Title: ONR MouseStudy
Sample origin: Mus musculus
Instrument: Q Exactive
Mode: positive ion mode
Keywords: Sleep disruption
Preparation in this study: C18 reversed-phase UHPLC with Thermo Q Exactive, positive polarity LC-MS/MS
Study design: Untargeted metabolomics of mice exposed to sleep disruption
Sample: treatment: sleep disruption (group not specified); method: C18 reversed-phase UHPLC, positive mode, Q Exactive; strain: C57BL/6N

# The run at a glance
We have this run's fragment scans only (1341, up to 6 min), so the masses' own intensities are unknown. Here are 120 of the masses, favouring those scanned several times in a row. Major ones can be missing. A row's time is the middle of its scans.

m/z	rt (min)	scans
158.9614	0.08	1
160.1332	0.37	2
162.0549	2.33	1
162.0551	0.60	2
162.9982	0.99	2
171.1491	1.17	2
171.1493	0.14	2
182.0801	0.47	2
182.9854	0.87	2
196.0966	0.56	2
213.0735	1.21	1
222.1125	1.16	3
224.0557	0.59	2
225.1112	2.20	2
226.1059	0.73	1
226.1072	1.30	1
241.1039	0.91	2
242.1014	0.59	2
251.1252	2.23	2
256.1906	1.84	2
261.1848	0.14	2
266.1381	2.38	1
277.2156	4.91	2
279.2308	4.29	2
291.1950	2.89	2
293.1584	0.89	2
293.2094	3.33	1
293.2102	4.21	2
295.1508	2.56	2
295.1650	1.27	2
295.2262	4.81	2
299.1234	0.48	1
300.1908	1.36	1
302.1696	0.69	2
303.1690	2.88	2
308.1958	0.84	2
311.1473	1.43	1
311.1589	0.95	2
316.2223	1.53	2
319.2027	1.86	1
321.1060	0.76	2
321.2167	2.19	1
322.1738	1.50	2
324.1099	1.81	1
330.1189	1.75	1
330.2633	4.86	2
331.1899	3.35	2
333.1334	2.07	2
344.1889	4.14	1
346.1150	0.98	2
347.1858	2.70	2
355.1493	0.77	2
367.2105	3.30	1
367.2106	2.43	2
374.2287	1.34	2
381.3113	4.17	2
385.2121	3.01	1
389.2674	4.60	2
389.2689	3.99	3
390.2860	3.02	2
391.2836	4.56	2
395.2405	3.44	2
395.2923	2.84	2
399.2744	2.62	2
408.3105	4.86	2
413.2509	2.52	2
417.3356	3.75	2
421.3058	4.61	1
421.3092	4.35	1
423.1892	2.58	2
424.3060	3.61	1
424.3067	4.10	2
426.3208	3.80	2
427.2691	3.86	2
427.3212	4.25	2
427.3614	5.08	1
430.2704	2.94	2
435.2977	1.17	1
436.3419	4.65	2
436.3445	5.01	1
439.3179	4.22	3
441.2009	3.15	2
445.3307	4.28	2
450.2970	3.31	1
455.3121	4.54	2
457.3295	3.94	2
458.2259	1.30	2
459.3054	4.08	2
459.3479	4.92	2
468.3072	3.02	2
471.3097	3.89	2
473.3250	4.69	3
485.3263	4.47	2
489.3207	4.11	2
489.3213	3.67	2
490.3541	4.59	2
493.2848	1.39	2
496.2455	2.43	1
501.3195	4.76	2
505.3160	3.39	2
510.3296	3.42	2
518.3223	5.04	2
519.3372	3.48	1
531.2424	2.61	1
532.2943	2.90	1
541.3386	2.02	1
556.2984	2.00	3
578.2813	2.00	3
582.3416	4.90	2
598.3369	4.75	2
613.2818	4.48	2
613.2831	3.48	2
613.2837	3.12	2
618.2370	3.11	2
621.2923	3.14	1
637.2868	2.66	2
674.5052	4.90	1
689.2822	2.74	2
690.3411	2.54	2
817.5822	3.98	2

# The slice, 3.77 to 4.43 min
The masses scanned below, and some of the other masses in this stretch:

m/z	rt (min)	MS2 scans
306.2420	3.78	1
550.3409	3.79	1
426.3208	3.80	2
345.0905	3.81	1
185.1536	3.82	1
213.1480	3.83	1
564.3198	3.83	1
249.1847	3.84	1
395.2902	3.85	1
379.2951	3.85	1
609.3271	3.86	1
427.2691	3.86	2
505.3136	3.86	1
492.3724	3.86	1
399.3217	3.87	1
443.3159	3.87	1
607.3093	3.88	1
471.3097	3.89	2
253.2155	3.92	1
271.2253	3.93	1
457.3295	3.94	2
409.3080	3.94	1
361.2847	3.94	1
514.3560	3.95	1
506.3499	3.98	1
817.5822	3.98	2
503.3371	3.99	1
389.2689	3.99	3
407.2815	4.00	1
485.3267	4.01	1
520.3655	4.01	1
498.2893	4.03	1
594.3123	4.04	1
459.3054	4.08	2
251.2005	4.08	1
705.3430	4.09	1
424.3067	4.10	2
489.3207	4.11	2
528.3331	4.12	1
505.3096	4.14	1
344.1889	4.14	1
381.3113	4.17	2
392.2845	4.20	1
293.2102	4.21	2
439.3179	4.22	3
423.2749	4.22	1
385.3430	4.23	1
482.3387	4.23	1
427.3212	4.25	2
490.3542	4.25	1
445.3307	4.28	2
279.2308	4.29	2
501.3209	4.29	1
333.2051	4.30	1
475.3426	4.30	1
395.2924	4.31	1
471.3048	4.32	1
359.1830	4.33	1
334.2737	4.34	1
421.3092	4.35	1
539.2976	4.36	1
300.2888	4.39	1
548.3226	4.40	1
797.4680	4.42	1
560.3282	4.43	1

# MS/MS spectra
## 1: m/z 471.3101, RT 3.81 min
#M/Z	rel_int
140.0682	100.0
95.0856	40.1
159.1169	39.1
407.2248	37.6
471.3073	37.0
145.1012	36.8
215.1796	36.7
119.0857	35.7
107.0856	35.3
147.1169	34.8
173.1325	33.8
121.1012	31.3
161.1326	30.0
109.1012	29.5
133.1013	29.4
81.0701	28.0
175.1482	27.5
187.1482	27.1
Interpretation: Composition C29H43O5+; not identified further. (p = 0.91)

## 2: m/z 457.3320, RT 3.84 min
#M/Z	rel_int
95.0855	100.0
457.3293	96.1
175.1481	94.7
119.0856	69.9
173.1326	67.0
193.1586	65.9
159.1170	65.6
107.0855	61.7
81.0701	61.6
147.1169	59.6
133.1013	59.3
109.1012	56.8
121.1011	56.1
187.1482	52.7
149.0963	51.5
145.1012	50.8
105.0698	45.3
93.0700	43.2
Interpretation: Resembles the [M+H-H2O]+ spectrum of Asiatic Acid (CC1CCC2(C(=O)O)CCC3(C)C(=CCC4C5(C)CC(O)C(O)C(C)(CO)C5CCC43C)C2C1C, m/z 471.3469); the precursor differs by -CH2. That gives C29H45O4+. The formula is firmer than the structure.

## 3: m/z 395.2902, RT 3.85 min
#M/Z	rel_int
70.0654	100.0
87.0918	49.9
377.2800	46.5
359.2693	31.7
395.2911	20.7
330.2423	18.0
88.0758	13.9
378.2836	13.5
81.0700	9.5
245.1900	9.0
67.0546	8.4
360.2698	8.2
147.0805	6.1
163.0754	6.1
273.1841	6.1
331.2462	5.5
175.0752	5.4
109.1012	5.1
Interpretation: C22H39N2O4+; most likely C22H38N2O4 as [M+H]+. No structure assigned. (p = 0.84)

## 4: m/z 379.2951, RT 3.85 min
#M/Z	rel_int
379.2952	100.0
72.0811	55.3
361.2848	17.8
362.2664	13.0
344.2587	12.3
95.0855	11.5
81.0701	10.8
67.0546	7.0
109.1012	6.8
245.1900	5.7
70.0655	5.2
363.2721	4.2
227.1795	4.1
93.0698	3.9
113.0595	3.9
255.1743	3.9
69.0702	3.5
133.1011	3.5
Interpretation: C22H39N2O3+; most likely C22H38N2O3 as [M+H]+. No structure assigned. (p = 0.84)

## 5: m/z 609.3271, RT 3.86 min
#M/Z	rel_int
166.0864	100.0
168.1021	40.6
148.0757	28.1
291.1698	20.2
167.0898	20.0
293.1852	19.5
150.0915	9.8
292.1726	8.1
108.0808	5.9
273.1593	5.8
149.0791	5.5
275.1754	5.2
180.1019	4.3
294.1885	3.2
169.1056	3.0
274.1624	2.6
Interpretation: Composition C33H45N4O7+; not identified further. (p = 0.96) Class: Tetrapyrroles and derivatives.

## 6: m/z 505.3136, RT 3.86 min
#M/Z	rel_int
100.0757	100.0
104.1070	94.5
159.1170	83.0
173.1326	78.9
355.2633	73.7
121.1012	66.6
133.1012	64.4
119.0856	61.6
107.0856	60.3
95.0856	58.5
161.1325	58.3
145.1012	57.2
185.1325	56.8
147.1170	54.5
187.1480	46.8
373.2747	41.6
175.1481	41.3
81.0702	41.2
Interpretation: C29H45O7+; most likely C29H44O7 as [M+H]+. No structure assigned. (p = 0.86)

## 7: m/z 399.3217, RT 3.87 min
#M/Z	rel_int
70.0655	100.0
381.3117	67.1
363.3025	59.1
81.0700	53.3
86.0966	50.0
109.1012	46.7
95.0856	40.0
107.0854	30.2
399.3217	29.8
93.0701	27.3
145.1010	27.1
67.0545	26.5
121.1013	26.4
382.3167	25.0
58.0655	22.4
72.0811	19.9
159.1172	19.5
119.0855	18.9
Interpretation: Composition C22H43N2O4+; not identified further. (p = 0.99)

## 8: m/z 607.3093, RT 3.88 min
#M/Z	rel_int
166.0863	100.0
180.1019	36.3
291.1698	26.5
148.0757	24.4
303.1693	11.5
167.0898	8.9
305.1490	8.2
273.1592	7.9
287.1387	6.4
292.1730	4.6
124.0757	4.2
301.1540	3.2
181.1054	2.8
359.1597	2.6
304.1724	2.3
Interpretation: Composition C33H43N4O7+; not identified further. (p = 0.97) Class: Tetrapyrroles and derivatives.

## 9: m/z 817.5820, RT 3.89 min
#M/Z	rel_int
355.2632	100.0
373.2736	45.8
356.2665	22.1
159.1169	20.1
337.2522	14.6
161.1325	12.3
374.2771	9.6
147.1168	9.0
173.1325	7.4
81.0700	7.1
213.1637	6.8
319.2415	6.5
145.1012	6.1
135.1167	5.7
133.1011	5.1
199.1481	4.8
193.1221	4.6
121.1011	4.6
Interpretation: Composition C48H81O10+; not identified further. (p = 1.00) Class: Steroids and steroid derivatives.

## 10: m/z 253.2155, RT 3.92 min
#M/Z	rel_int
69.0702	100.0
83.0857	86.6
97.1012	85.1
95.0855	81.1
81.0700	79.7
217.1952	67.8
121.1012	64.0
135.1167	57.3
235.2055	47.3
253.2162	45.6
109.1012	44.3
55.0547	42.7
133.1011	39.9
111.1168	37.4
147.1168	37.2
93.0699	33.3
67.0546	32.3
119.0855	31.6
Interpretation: Composition C16H29O2+; not identified further. (p = 1.00) Class: Fatty Acyls.

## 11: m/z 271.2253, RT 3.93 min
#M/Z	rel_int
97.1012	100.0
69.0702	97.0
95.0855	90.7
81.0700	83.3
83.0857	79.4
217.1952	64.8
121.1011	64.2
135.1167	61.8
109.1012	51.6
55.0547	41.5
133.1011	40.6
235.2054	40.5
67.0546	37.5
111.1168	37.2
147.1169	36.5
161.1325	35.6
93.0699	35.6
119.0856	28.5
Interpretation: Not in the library, but it fragments like 16-hydroxypalmitic acid (O=C(O)CCCCCCCCCCCCCCCO) offset by -2.0157 = -H2. Likely C16H30O3, observed as [M+H]+. Probably two fewer hydrogens (one more ring or double bond); the site is not known. The formula is firmer than the structure.

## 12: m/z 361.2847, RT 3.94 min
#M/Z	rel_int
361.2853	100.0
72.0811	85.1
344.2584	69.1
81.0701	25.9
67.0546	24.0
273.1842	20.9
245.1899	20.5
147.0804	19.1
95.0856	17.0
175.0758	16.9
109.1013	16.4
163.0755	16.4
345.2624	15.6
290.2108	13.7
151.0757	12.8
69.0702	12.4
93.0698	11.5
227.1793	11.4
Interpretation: Composition C22H37N2O2+; not identified further. (p = 0.99)

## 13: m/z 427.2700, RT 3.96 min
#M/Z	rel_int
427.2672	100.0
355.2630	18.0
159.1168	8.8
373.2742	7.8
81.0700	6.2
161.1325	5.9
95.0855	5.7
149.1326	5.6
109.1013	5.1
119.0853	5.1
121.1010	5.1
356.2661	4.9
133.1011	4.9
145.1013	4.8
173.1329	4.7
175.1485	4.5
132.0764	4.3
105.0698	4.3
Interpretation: Ion formula probably C23H39O7+. Another ion of the same compound would help confirm this. (p = 0.51)

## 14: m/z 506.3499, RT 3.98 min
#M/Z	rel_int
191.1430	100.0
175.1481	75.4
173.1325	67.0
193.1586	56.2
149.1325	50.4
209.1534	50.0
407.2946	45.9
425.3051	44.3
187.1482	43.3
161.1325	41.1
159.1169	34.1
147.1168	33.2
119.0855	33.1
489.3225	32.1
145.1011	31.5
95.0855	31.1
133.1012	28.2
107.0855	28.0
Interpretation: Formula candidates: C29H48NO6+ 0.35. Mass differences fit NH3 to 489.3225. Fragments with one fitting formula: 173.1325 C13H17+, 161.1325 C12H17+, 159.1169 C12H15+, 149.1325 C11H17+, 147.1168 C11H15+.

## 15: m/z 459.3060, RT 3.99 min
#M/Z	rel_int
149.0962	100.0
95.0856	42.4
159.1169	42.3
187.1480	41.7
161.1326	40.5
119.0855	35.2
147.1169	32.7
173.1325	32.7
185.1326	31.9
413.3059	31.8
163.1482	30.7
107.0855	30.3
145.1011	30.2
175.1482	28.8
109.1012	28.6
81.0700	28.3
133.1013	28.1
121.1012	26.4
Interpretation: Formula candidates: C23H43N2O7+ 0.56. The first would be C23H42N2O7 as [M+H]+. Fragments with one fitting formula: 161.1326 C12H17+, 159.1169 C12H15+, 147.1169 C11H15+, 119.0855 C9H11+, 95.0856 C7H11+.

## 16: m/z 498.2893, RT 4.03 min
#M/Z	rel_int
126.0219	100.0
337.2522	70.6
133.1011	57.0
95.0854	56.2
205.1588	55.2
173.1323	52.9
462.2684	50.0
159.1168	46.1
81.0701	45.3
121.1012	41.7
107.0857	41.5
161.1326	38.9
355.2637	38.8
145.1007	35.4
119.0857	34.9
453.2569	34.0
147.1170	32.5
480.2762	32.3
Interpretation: Composition C26H44NO6S+; not identified further. (p = 0.98)

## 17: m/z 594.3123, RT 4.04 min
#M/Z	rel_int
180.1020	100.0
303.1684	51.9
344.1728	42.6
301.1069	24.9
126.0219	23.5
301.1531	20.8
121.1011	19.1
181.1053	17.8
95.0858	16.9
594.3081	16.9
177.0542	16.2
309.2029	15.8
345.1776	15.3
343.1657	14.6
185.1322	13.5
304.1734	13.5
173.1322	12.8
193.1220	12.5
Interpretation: Fragments with one fitting formula: 173.1322 C13H17+, 95.0858 C7H11+.

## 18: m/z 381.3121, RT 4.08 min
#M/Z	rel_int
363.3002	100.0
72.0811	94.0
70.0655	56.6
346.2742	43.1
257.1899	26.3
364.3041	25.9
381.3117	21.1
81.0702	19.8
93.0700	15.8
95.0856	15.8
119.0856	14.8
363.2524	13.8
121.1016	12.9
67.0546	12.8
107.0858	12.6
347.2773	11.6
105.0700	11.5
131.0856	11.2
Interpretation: C22H41N2O3+; most likely C22H40N2O3 as [M+H]+. No structure assigned. (p = 0.89).
Chance of each structure for C22H40N2O3 [M+H]+:
  10% CCCCCC(O)C=CC1CCC(=O)C1CCCCC(=O)NCCCCN (in silico)
  90% not listed

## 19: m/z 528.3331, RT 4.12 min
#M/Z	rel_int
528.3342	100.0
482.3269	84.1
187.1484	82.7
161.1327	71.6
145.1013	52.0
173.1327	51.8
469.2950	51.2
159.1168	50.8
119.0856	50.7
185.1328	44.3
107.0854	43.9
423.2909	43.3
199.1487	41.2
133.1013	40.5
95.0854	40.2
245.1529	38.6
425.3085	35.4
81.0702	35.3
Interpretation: C31H46NO6+; most likely C31H45NO6 as [M+H]+. No structure assigned. (p = 0.85)

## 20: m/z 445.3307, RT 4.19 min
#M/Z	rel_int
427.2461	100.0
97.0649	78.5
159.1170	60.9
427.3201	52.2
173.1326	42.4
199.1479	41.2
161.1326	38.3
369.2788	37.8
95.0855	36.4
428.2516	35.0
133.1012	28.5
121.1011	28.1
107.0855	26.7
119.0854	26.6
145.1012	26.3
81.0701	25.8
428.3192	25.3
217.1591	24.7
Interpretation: C28H45O4+; most likely C28H44O4 as [M+H]+. No structure assigned. (p = 0.74)

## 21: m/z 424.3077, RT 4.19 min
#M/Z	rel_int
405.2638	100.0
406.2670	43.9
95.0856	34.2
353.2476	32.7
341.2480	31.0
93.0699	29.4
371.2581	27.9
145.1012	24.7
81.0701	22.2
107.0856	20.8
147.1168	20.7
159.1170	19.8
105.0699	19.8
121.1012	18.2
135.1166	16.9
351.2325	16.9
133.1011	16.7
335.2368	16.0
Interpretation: C24H42NO5+; most likely C24H38O5 as [M+NH4]+. No structure assigned. (p = 0.89). Class: Steroids and steroid derivatives.
Chance of each structure for C24H38O5 [M+NH4]+:
  12% 3beta,7alpha,12alpha-Trihydroxychol-5-en-24-oic Acid, CC(CCC(=O)O)C1CCC2C3C(O)C=C4CC(O)CCC4(C)C3CC(O)C12C
  88% not listed

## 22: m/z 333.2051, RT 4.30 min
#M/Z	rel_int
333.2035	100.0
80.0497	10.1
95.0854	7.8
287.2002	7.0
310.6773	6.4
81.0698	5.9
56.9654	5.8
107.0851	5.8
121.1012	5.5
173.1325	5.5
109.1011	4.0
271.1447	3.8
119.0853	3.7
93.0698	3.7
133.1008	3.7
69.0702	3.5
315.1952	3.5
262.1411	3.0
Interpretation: Ion formula probably C18H30NaO4+. (p = 0.54)

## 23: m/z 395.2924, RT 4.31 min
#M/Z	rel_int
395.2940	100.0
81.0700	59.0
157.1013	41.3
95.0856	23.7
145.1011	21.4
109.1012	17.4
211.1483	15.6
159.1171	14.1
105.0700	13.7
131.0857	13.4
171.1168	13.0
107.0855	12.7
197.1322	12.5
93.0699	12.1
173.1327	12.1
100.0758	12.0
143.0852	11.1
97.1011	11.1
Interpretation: Ion formula probably C27H39O2+. A better scan would help confirm this. (p = 0.79)

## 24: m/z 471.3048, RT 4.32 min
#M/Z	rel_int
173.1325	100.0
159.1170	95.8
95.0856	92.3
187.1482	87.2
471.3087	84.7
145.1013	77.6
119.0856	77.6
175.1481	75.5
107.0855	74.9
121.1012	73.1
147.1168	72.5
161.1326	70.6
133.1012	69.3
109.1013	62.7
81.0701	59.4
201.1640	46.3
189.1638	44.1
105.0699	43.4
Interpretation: C27H44NaO5+; most likely C27H44O5 as [M+Na]+. No structure assigned. (p = 0.84) Class: Steroids and steroid derivatives. Another ion of the same compound would help confirm this.

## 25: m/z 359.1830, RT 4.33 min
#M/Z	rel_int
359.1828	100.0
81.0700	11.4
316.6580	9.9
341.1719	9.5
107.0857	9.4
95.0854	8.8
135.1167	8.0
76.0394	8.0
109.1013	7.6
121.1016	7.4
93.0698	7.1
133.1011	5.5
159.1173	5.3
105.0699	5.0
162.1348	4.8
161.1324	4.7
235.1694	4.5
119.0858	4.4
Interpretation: Ion formula probably C19H28NaO5+. (p = 0.55)

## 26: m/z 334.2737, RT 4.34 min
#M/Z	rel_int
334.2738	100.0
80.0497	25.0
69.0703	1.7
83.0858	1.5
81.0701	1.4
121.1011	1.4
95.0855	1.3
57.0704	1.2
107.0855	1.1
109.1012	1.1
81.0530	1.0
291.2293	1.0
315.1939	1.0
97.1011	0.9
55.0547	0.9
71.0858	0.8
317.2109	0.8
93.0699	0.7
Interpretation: Likely 16-pyridin-1-ium-1-ylhexadecanoic acid, O=C(O)CCCCCCCCCCCCCCC[n+]1ccccc1 or a close isomer (C21H36NO2, [M]+). (p = 0.71)

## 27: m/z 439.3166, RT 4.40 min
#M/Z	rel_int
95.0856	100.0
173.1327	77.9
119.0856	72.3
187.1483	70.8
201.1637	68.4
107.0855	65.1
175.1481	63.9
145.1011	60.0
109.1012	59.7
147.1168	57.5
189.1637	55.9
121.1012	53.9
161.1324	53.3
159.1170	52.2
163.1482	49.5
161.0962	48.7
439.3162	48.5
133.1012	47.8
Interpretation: Formula candidates: C24H43N2O5+ 0.63. The first would be C24H42N2O5 as [M+H]+. Fragments with one fitting formula: 173.1327 C13H17+, 145.1011 C11H13+, 119.0856 C9H11+, 107.0855 C8H11+, 95.0856 C7H11+.

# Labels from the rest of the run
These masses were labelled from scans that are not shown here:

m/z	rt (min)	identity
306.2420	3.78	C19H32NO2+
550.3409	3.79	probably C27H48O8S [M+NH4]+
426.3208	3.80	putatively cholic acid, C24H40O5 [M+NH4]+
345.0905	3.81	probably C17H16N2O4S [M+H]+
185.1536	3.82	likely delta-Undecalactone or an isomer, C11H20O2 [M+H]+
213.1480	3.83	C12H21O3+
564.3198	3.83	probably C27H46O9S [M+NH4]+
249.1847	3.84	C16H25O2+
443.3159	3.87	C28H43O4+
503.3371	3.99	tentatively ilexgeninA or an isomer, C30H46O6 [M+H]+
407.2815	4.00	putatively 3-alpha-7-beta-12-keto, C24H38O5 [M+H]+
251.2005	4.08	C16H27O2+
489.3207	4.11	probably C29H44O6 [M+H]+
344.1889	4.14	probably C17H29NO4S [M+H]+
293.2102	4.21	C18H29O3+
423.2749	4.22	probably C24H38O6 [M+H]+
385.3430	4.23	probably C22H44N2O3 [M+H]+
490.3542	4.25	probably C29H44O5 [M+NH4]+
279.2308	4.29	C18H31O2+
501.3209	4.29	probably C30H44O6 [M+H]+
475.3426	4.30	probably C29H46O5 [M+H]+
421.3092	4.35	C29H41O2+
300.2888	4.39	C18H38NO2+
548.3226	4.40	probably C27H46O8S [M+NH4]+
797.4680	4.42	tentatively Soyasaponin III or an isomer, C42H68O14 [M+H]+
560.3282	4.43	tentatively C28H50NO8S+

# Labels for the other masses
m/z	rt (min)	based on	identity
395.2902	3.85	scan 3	probably C22H38N2O4 [M+H]+
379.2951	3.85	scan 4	probably C22H38N2O3 [M+H]+
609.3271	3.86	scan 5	C33H45N4O7+
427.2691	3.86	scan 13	tentatively C23H39O7+
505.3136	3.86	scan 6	probably C29H44O7 [M+H]+
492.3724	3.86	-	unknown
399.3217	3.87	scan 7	C22H43N2O4+
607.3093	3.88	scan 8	C33H43N4O7+
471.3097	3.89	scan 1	C29H43O5+
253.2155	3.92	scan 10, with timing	probably [M+H-H2O]+ of the molecule that gives 271.2253 (C16H30O3)
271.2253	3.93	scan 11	probably C16H30O3 [M+H]+
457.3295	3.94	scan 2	C29H45O4+
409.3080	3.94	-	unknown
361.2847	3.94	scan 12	C22H37N2O2+
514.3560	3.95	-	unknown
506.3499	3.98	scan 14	unknown
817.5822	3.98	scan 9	C48H81O10+
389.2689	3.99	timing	probably [M+H-H2O]+ of the molecule that gives 407.2815 (putatively 3-alpha-7-beta-12-keto)
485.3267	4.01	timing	probably [M+H-H2O]+ of the molecule that gives 503.3371 (tentatively ilexgeninA or an isomer)
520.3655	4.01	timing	probably [M+NH4]+ of the molecule that gives 503.3371 (tentatively ilexgeninA or an isomer)
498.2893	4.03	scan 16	C26H44NO6S+
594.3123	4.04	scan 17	unknown
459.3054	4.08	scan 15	unknown
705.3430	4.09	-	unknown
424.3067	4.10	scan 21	probably C24H38O5 [M+NH4]+
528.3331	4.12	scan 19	probably C31H45NO6 [M+H]+
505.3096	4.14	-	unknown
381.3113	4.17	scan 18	probably C22H40N2O3 [M+H]+
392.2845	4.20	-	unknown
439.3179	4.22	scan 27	unknown
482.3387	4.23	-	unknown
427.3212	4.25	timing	probably [M+H-H2O]+ of the molecule that gives 445.3307 (C28H44O4)
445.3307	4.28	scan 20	probably C28H44O4 [M+H]+
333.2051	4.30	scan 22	tentatively C18H30NaO4+
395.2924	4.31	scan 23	tentatively C27H39O2+
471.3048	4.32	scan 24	probably C27H44O5 [M+Na]+
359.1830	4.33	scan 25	tentatively C19H28NaO5+
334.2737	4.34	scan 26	likely 16-pyridin-1-ium-1-ylhexadecanoic acid or an isomer, C21H36NO2 [M]+
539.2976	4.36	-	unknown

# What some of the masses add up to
- At 3.93 min, 2 masses probably come from one molecule, C16H30O3: 271.2253 [M+H]+ and 253.2155 [M+H-H2O]+.
- At 3.99 min, 3 masses probably come from one molecule, tentatively ilexgeninA or an isomer (C30H46O6): 503.3371 [M+H]+, 520.3655 [M+NH4]+ and 485.3267 [M+H-H2O]+.
- At 4.00 min, 2 masses probably come from one molecule, putatively 3-alpha-7-beta-12-keto (C24H38O5): 407.2815 [M+H]+ and 389.2689 [M+H-H2O]+.
- At 4.28 min, 2 masses probably come from one molecule, C28H44O4: 445.3307 [M+H]+ and 427.3212 [M+H-H2O]+.